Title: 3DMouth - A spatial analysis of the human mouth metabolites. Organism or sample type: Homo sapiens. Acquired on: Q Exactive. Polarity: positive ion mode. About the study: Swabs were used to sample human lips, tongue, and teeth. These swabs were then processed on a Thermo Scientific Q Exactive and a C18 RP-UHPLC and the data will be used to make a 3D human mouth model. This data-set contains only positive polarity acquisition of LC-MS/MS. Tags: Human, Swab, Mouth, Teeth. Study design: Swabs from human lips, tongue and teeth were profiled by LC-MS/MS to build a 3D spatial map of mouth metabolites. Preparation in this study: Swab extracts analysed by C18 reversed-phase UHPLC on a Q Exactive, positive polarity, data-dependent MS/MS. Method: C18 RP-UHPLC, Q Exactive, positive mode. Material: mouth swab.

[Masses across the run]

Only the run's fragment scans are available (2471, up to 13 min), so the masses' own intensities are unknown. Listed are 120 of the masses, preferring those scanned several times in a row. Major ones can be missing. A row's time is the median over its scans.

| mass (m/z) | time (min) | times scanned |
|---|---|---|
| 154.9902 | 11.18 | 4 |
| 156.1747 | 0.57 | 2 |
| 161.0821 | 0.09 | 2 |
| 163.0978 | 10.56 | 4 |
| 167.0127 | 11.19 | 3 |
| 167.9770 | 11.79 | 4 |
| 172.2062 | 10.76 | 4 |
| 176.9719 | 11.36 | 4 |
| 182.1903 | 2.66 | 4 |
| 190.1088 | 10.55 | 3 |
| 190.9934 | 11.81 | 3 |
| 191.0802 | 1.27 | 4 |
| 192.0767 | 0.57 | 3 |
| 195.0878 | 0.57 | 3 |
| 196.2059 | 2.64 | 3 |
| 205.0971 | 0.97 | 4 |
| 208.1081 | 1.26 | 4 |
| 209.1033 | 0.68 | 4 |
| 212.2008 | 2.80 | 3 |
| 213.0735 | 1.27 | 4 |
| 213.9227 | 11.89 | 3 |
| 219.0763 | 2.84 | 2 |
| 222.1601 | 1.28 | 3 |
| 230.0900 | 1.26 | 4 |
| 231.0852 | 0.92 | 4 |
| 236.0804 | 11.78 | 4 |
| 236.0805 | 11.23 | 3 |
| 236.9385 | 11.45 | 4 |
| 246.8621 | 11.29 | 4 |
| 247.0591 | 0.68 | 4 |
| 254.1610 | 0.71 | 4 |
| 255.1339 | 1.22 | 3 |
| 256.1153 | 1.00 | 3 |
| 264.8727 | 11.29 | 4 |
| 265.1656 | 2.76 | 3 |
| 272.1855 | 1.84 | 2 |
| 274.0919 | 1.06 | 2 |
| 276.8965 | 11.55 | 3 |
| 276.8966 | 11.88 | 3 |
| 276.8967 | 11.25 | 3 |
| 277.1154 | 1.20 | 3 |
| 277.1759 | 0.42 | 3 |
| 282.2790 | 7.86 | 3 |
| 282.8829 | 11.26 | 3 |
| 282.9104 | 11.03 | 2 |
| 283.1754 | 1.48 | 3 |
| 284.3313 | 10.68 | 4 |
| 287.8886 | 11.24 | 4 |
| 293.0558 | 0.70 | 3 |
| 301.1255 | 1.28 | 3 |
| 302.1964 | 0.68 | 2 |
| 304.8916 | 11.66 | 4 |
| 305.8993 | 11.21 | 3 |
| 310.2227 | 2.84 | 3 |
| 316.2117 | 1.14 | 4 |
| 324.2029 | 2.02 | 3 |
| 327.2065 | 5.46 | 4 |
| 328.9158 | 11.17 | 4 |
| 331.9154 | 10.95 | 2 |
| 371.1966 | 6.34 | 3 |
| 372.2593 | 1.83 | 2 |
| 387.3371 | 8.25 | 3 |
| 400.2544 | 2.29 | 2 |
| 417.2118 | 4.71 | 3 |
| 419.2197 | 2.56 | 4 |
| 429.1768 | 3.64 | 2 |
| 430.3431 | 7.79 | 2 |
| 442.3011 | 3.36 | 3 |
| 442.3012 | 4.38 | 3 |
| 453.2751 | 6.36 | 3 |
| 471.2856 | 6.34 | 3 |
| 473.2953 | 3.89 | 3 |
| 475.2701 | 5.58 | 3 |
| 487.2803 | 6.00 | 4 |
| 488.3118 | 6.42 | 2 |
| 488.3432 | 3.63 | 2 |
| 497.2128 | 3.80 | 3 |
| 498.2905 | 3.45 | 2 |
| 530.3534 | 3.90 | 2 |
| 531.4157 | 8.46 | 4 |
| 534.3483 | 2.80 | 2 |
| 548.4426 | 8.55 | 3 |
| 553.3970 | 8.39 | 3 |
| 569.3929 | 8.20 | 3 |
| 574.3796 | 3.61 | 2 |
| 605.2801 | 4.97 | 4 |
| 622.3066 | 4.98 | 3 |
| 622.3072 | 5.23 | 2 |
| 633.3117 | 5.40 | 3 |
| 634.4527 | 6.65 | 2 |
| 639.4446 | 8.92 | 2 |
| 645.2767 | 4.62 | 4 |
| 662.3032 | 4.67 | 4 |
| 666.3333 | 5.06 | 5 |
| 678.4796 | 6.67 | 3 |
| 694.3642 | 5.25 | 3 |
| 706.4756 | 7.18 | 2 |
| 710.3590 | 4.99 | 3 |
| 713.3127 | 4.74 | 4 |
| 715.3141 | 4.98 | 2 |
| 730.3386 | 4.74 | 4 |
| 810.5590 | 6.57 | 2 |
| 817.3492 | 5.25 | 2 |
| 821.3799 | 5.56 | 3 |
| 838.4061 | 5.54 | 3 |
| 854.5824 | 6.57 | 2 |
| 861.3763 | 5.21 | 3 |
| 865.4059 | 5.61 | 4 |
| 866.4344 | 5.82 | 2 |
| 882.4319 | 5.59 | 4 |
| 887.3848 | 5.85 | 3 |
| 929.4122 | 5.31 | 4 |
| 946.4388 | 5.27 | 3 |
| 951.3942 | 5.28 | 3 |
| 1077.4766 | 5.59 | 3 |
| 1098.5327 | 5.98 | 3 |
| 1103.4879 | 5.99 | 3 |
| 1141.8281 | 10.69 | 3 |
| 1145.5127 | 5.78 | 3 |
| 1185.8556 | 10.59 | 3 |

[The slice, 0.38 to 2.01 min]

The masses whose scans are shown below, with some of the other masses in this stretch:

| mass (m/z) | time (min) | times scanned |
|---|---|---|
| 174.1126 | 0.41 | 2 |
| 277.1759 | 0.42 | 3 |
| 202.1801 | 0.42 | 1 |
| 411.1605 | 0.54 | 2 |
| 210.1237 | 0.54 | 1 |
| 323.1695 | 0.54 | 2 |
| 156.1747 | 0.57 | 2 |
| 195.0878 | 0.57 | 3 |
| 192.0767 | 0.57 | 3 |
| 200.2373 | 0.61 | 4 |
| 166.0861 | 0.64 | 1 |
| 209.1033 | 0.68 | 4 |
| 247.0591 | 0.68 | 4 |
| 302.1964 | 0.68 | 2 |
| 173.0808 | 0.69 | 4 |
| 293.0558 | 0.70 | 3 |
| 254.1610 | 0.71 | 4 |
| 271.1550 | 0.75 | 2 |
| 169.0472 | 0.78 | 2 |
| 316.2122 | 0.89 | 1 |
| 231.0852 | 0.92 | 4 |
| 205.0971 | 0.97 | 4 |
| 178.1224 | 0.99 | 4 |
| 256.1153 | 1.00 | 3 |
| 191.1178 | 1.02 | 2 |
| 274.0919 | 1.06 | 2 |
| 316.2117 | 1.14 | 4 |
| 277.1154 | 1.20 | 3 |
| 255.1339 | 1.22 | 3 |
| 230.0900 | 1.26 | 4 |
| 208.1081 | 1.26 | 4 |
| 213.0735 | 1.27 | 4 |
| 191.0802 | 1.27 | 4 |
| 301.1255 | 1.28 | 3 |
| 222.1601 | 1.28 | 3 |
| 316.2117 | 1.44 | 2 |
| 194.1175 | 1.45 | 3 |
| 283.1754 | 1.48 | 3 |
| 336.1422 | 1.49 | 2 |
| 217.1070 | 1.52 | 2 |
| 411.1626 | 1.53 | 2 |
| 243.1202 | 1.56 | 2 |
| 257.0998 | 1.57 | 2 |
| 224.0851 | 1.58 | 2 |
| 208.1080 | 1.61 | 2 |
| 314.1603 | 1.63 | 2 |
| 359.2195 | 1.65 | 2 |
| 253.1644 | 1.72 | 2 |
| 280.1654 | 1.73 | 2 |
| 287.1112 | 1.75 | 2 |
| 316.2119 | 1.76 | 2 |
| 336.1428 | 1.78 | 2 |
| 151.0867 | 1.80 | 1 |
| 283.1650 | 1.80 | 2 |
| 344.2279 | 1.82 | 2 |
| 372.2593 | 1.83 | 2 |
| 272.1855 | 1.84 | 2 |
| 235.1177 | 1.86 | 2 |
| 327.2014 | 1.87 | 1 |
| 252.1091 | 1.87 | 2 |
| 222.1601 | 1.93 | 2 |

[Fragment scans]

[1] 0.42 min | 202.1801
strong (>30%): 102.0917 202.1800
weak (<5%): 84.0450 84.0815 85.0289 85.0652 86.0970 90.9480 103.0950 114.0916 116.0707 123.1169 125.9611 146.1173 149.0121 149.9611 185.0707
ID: C11H24NO2+; most likely C11H23NO2 as [M+H]+. No structure assigned. (p = 0.76).
Assigned peaks:
202.1800: precursor
123.1169: C9H15+
116.0707: C5H10NO2+ (C6H14 lost)
114.0916: C6H12NO+ (C5H12O lost)
102.0917: C5H12NO+
86.0970: C5H12N+
85.0652: C5H9O+
85.0289: C4H5O2+
84.0815: C5H10N+
84.0450: C4H6NO+
Ranked candidates for C11H23NO2 [M+H]+:
4-Hydroxy-1-(2-hydroxyethyl)-2,2,6,6-tetramethylpiperidine, CC1(C)CC(O)CC(C)(C)N1CCO, p=0.17
something else, p=0.83

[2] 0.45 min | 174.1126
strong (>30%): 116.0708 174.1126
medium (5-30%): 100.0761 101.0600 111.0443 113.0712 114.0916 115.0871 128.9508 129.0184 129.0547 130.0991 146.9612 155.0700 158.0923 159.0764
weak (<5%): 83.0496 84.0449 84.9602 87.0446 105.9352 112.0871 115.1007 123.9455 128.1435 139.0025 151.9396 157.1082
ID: Composition C8H16NO3+; not identified further. (p = 0.99).
Assigned peaks:
174.1126: precursor
129.0547: C6H9O3+ (C2H7N lost)
116.0708: C5H10NO2+ (C3H6O lost)
114.0916: C6H12NO+ (C2H4O2 lost)
111.0443: C6H7O2+
101.0600: C5H9O2+ (C3H7NO lost)
100.0761: C5H10NO+ (C3H6O2 lost)
87.0446: C4H7O2+ (C4H9NO lost)
84.0449: C4H6NO+ (C4H10O2 lost)
83.0496: C5H7O+ (C3H9NO2 lost)

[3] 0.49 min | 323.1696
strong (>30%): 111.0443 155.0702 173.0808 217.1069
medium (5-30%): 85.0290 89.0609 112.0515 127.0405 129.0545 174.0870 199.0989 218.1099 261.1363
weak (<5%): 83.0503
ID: Composition C14H27O8+; not identified further. (p = 0.98). Likely class: Fatty Acyls.
Assigned peaks:
217.1069: C10H17O5+
129.0545: C6H9O3+
111.0443: C6H7O2+
89.0609: C4H9O2+
85.0290: C4H5O2+

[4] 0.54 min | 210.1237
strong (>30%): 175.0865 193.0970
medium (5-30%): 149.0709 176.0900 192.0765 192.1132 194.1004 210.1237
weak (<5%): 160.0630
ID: C10H16N3O2+; most likely C10H15N3O2 as [M+H]+. No structure assigned. (p = 0.99). Likely class: Benzene and substituted derivatives.
Assigned peaks:
210.1237: precursor
193.0970: C10H13N2O2+ (NH3 lost)
192.1132: C10H14N3O+ (H2O lost)
175.0865: C10H11N2O+ (H2O + NH3 lost)
149.0709: C8H9N2O+ (C2H7NO lost)

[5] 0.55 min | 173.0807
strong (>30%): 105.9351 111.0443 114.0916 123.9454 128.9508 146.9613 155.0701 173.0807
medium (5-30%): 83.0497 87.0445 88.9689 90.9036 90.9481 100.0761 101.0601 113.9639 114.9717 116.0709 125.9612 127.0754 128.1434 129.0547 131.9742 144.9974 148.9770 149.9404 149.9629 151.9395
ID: Composition C8H13O4+; not identified further. Much of the strong signal is not assigned to this ion.

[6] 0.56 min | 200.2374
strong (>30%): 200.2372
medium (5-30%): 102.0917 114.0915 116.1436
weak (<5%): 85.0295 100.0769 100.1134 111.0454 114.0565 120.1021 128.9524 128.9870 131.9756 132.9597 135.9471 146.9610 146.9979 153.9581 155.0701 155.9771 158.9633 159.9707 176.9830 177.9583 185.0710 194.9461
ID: Ion formula probably C13H30N+.

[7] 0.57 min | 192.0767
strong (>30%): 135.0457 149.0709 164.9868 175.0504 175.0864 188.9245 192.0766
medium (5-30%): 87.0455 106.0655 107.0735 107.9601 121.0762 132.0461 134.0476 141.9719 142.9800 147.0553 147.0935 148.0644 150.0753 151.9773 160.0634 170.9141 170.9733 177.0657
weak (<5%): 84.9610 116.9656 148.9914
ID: C9H10N3O2+; most likely C9H9N3O2 as [M+H]+. No structure assigned.

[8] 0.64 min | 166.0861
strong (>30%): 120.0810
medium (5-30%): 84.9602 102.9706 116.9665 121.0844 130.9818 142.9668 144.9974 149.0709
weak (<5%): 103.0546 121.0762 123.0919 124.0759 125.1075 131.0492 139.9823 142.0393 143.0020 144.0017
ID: Phenylalanine, NC(Cc1ccccc1)C(=O)O; C9H11NO2, [M+H]+. No standard was run. (p = 0.90). Likely class: Carboxylic acids and derivatives.
Assigned peaks:
124.0759: C7H10NO+ (C2H2O lost)
120.0810: C8H10N+ phenylalanine immonium
103.0546: C8H7+ (CH5NO2 lost)
Ranked candidates for C9H11NO2 [M+H]+:
Phenylalanine, NC(Cc1ccccc1)C(=O)O, p=0.90
something else, p=0.10

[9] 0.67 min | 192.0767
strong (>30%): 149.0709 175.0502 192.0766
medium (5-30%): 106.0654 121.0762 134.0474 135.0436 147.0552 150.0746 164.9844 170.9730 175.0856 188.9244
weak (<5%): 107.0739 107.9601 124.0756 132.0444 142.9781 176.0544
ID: Composition C9H10N3O2+; not identified further. (p = 1.00).
Assigned peaks:
192.0766: precursor
175.0502: C9H7N2O2+ (NH3 lost)
149.0709: C8H9N2O+ (HNCO lost)
147.0552: C8H7N2O+ (CH3NO lost)
135.0436: C8H7O2+ (CH3N3 lost)
134.0474: C7H6N2O+•
132.0444: C8H6NO+ (CH4N2O lost)
121.0762: C7H9N2+ (C2HNO2 lost)
106.0654: C7H8N+ (C2H2N2O2 lost)

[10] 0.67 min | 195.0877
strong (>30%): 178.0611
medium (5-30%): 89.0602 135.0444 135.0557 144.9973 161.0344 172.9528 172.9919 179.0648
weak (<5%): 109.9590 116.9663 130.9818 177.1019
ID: Composition C8H11N4O2+; not identified further. (p = 1.00).
Assigned peaks:
178.0611: C8H8N3O2+ (NH3 lost)
135.0557: C7H7N2O+ (CH4N2O lost)
Ranked candidates for C8H10N4O2 [M+H]+:
[3-(carbamoylamino)phenyl]urea, NC(=O)Nc1cccc(NC(N)=O)c1, p=0.38
3-(2-carbamoylhydrazinyl)benzamide, NC(=O)NNc1cccc(C(N)=O)c1, p=0.04
something else, p=0.58

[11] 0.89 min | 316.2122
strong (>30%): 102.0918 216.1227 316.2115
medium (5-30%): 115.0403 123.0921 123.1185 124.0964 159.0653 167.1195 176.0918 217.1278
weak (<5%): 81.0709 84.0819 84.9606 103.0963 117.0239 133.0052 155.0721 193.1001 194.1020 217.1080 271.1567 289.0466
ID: C16H30NO5+; most likely C16H29NO5 as [M+H]+. No structure assigned. (p = 0.97).
Assigned peaks:
316.2115: precursor
217.1080: C10H17O5+ (C6H13N lost)
216.1227: C10H18NO4+
194.1020: C7H16NO5+
176.0918: C7H14NO4+
159.0653: C7H11O4+
102.0918: C5H12NO+
84.0819: C5H10N+
81.0709: C6H9+
Ranked candidates for C16H29NO5 [M+H]+:
COC(=O)CCC(=O)OCCN1C(C)(C)CC(O)CC1(C)C, p=0.37
C=C(CC(=O)OC)OOCCN1C(C)(C)CC(O)CC1(C)C, p=0.04
CC1(C)CC(O)CC(C)(C)N1CCOC(=O)CCCC(=O)O (in silico), p=0.03
something else, p=0.56

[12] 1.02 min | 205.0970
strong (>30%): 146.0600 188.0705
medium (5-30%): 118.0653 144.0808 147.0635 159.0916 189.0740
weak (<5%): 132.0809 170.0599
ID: Putatively Tryptophan (C11H12N2O2, [M+H]+): NC(Cc1c[nH]c2ccccc12)C(=O)O Ambiguous: O=C(O)CNCc1c[nH]c2ccccc12 fits too. Class: Organoheterocyclic compounds / Indoles and derivatives.
Assigned peaks:
188.0705: C11H10NO2+ (NH3 lost)
170.0599: C11H8NO+ (H2O + NH3 lost)
159.0916: C10H11N2+ (CH2O2 lost)
146.0600: C9H8NO+ (C2H5NO lost)
144.0808: C10H10N+ (CH3NO2 lost)
132.0809: C9H10N+ (C2H3NO2 lost)
118.0653: C8H8N+ (C3H5NO2 lost)

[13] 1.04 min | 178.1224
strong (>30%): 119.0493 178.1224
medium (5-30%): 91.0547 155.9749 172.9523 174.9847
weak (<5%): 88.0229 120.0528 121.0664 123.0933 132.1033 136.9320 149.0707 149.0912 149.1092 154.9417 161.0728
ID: Composition C11H16NO+; not identified further. (p = 1.00).
Assigned peaks:
178.1224: precursor
119.0493: C8H7O+ (C3H9N lost)
91.0547: C7H7+ (C4H9NO lost)

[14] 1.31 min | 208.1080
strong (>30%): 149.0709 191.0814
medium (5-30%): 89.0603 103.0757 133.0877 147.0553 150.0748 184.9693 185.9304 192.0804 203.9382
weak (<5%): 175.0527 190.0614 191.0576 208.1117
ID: Composition C10H14N3O2+; not identified further. (p = 0.96).
Assigned peaks:
191.0814: C10H11N2O2+ (NH3 lost)
149.0709: C8H9N2O+ (C2H5NO lost)
147.0553: C8H7N2O+ (C2H7NO lost)
103.0757: C5H11O2+

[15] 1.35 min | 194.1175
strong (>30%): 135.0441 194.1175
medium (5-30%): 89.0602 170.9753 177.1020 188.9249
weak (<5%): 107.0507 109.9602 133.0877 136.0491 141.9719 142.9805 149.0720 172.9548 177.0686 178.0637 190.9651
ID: Composition C11H16NO2+; not identified further. (p = 0.98).
Assigned peaks:
194.1175: precursor
135.0441: C8H7O2+ (C3H9N lost)

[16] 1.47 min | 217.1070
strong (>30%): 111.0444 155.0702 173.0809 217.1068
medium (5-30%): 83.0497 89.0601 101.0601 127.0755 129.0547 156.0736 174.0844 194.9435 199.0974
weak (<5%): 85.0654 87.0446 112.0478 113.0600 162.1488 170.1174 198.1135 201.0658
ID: Composition C10H17O5+; not identified further. (p = 0.99).
Assigned peaks:
217.1068: precursor
199.0974: C10H15O4+ (H2O lost)
129.0547: C6H9O3+ (C4H8O2 lost)
127.0755: C7H11O2+ (C3H6O3 lost)
111.0444: C6H7O2+
101.0601: C5H9O2+
89.0601: C4H9O2+
83.0497: C5H7O+

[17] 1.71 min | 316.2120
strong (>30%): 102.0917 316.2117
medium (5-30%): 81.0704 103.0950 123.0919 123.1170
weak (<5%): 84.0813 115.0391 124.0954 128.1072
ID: C16H30NO5+; most likely C16H29NO5 as [M+H]+. No structure assigned. (p = 0.92). Likely class: Fatty Acyls.
Assigned peaks:
316.2117: precursor
128.1072: C7H14NO+
123.1170: C9H15+
115.0391: C5H7O3+
102.0917: C5H12NO+
84.0813: C5H10N+
81.0704: C6H9+
Ranked candidates for C16H29NO5 [M+H]+:
COC(=O)CCC(=O)OCCN1C(C)(C)CC(O)CC1(C)C, p=0.11
CC1(C)CC(OC(=O)CCCC(=O)O)CC(C)(C)N1CCO (in silico), p=0.03
COC(=O)CCC(=O)OC1CC(C)(C)N(CCO)C(C)(C)C1 (in silico), p=0.03
something else, p=0.83

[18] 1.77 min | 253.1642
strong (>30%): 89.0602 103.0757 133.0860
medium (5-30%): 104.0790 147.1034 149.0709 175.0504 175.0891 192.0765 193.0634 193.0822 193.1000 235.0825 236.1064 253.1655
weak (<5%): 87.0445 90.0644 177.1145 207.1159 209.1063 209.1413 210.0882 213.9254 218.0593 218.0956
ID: C11H25O6+; most likely C11H24O6 as [M+H]+. No structure assigned. (p = 1.00). Likely class: Organooxygen compounds.
Assigned peaks:
253.1655: precursor
103.0757: C5H11O2+
89.0602: C4H9O2+
87.0445: C4H7O2+
Ranked candidates for C11H24O6 [M+H]+:
2,5,8,11,14-Pentaoxahexadecan-16-ol, COCCOCCOCCOCCOCCO, p=0.19
something else, p=0.81

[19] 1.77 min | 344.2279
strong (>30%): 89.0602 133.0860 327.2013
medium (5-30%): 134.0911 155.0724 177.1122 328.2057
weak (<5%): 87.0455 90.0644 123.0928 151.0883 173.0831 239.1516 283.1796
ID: heptaethylene glycol, OCCOCCOCCOCCOCCOCCOCCO; C14H30O8, [M+NH4]+. No standard was run. (p = 0.96). Likely class: Organooxygen compounds.
Assigned peaks:
327.2013: C14H31O8+ (NH3 lost)
177.1122: C8H17O4+ (*CCOCCOCCOCCO)
89.0602: C4H9O2+ (*CCOCCO)
Ranked candidates for C14H30O8 [M+NH4]+:
heptaethylene glycol, OCCOCCOCCOCCOCCOCCOCCO, p=0.96
something else, p=0.04

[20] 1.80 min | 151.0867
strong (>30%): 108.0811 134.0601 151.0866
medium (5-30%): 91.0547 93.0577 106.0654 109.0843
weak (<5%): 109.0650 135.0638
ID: C8H11N2O+; most likely C8H10N2O as [M+H]+. No structure assigned. (p = 0.99). Likely class: Benzene and substituted derivatives.
Assigned peaks:
151.0866: precursor
134.0601: C8H8NO+ (NH3 lost)
108.0811: C7H10N+ (HNCO lost)
106.0654: C7H8N+ (CH3NO lost)
93.0577: C6H7N+•
91.0547: C7H7+ (CH4N2O lost)
Ranked candidates for C8H10N2O [M+H]+:
(4-methylphenyl)urea, Cc1ccc(NC(N)=O)cc1, p=0.16
(3-methylphenyl)urea, Cc1cccc(NC(N)=O)c1, p=0.05
(2-methylphenyl)urea, Cc1ccccc1NC(N)=O, p=0.05
something else, p=0.74

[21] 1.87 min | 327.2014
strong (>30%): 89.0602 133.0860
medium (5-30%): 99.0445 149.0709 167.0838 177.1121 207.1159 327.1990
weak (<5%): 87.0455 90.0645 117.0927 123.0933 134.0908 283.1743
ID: Comes out with scan 19, and the two masses fit one molecule, C14H30O8, as [M+NH4]+ there and [M+H]+ here. Likely heptaethylene glycol, OCCOCCOCCOCCOCCOCCOCCO (C14H30O8, [M+H]+). (p = 0.78). Likely class: Organooxygen compounds. A better scan would help confirm this.
Assigned peaks:
327.1990: precursor
177.1121: C8H17O4+ (*CCOCCOCCOCCO)
99.0445: C5H7O2+
89.0602: C4H9O2+ (*CCOCCO)
Ranked candidates for C14H30O8 [M+H]+:
heptaethylene glycol, OCCOCCOCCOCCOCCOCCOCCO, p=0.78
something else, p=0.22

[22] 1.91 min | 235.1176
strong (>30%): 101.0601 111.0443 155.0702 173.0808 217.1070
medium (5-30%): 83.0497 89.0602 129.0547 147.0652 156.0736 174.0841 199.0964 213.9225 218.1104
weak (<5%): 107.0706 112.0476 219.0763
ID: C10H19O6+; most likely C10H18O6 as [M+H]+. No structure assigned. (p = 0.99). Likely class: Hydroxy acids and derivatives.
Assigned peaks:
217.1070: C10H17O5+ (H2O lost)
199.0964: C10H15O4+ (2 H2O lost)
147.0652: C6H11O4+ (C4H8O2 lost)
129.0547: C6H9O3+
111.0443: C6H7O2+
107.0706: C4H11O3+
101.0601: C5H9O2+
89.0602: C4H9O2+
83.0497: C5H7O+
Ranked candidates for C10H18O6 [M+H]+:
6-[2-(2-hydroxyethoxy)ethoxy]-6-oxohexanoic acid, O=C(O)CCCCC(=O)OCCOCCO, p=0.52
bis(2-hydroxyethyl) hexanedioate, O=C(CCCCC(=O)OCCO)OCCO, p=0.18
something else, p=0.30

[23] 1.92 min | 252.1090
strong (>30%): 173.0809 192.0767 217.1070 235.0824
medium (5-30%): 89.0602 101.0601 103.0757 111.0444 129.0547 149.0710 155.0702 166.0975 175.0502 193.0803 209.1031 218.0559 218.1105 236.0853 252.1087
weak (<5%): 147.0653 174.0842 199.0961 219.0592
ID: C10H14N5O3+; most likely C10H13N5O3 as [M+H]+. No structure assigned. (p = 0.97). Likely class: Benzene and substituted derivatives.
Assigned peaks:
252.1087: precursor
235.0824: C10H11N4O3+ (NH3 lost)
209.1031: C9H13N4O2+ (HNCO lost)
192.0767: C9H10N3O2+ (CH4N2O lost)
175.0502: C9H7N2O2+ (CH7N3O lost)
166.0975: C8H12N3O+ (C2H2N2O2 lost)
149.0710: C8H9N2O+
129.0547: C6H9O3+
111.0444: C6H7O2+
103.0757: C5H11O2+
101.0601: C5H9O2+
89.0602: C4H9O2+

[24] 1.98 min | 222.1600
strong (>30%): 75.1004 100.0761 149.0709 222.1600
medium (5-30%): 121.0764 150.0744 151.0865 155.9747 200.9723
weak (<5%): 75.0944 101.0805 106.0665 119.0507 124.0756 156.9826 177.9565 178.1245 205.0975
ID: C12H20N3O+; most likely C12H19N3O as [M+H]+. No structure assigned. (p = 0.99). Likely class: Benzene and substituted derivatives.
Assigned peaks:
222.1600: precursor
151.0865: C8H11N2O+ (C4H9N lost)
149.0709: C8H9N2O+ (C4H11N lost)
124.0756: C7H10NO+ (C5H10N2 lost)
121.0764: C7H9N2+
100.0761: C5H10NO+
Ranked candidates for C12H19N3O [M+H]+:
3-(3-amino-4-methylphenyl)-1,1-diethylurea, CCN(CC)C(=O)Nc1ccc(C)c(N)c1, p=0.12
3-(3-amino-2-methylphenyl)-1,1-diethylurea, CCN(CC)C(=O)Nc1cccc(N)c1C, p=0.11
3-(5-amino-2-methylphenyl)-1,1-diethylurea, CCN(CC)C(=O)Nc1cc(N)ccc1C, p=0.08
something else, p=0.69

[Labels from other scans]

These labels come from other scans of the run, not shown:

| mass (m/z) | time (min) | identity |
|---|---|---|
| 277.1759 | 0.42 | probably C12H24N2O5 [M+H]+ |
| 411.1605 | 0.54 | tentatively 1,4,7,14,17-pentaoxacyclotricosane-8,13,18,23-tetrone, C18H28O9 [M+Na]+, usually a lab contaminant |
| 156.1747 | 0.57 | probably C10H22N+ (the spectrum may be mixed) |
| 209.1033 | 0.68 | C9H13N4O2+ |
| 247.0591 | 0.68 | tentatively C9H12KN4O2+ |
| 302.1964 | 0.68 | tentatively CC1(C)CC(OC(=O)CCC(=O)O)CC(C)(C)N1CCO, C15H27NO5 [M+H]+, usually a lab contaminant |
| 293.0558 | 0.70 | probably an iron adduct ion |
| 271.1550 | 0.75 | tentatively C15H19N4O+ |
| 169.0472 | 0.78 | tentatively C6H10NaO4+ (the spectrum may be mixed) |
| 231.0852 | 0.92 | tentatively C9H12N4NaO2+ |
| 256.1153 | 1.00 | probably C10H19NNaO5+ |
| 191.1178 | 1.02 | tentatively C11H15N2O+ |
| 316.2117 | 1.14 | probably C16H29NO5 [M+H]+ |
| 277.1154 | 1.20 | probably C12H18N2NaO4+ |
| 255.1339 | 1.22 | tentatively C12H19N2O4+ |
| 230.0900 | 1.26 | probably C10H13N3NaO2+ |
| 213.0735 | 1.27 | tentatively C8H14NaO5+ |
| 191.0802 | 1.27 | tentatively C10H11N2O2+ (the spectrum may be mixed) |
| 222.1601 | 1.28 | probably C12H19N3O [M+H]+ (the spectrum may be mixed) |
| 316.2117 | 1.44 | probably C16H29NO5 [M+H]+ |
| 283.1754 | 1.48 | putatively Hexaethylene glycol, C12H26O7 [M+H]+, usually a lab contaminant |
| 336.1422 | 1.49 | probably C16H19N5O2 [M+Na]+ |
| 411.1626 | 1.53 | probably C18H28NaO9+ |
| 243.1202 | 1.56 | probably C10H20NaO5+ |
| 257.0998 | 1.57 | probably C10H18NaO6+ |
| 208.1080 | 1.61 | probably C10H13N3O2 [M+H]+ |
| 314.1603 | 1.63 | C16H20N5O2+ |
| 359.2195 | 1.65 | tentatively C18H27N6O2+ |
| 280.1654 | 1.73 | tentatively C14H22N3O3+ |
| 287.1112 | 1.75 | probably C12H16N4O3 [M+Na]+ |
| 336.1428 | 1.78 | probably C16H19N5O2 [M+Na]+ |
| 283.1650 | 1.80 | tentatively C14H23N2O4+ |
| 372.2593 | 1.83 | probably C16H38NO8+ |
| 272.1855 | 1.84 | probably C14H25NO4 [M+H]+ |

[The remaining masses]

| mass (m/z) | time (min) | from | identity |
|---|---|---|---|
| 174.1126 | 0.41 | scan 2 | C8H16NO3+ |
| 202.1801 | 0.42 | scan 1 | probably C11H23NO2 [M+H]+ |
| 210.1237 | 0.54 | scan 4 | probably C10H15N3O2 [M+H]+ |
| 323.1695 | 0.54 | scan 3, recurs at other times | C14H27O8+ (perhaps background, or a peak's tail) |
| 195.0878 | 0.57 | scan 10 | C8H11N4O2+ |
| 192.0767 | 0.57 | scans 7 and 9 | probably C9H9N3O2 [M+H]+ |
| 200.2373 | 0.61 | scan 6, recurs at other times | tentatively C13H30N+ (perhaps background, or a peak's tail) |
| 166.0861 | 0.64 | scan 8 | Phenylalanine, C9H11NO2 [M+H]+ |
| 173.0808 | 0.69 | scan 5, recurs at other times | probably C8H13O4+ (the spectrum may be mixed) (perhaps background, or a peak's tail) |
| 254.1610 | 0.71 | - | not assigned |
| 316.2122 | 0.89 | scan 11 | probably C16H29NO5 [M+H]+ |
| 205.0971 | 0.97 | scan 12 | putatively Tryptophan or an isomer, C11H12N2O2 [M+H]+ |
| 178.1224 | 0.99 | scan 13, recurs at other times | C11H16NO+ (perhaps background, or a peak's tail) |
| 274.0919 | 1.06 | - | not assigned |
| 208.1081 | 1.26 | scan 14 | C10H14N3O2+ |
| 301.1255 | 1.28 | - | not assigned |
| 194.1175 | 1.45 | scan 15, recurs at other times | C11H16NO2+ (perhaps background, or a peak's tail) |
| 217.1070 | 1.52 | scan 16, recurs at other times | C10H17O5+ (perhaps background, or a peak's tail) |
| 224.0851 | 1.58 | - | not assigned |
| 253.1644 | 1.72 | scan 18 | probably C11H24O6 [M+H]+ |
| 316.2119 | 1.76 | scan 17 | probably C16H29NO5 [M+H]+ |
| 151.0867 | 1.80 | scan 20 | probably C8H10N2O [M+H]+ |
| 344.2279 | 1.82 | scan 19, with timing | probably [M+NH4]+ of the molecule that gives 327.2014 (likely heptaethylene glycol), usually a lab contaminant |
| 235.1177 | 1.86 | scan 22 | probably C10H18O6 [M+H]+ |
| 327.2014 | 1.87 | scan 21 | likely heptaethylene glycol, C14H30O8 [M+H]+, usually a lab contaminant |
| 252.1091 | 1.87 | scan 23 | probably C10H13N5O3 [M+H]+ |
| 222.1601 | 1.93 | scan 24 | probably C12H19N3O [M+H]+ |

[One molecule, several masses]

- At 1.87 min, 2 masses probably come from one molecule, likely heptaethylene glycol (C14H30O8), usually a lab contaminant: 327.2014 [M+H]+ and 344.2279 [M+NH4]+.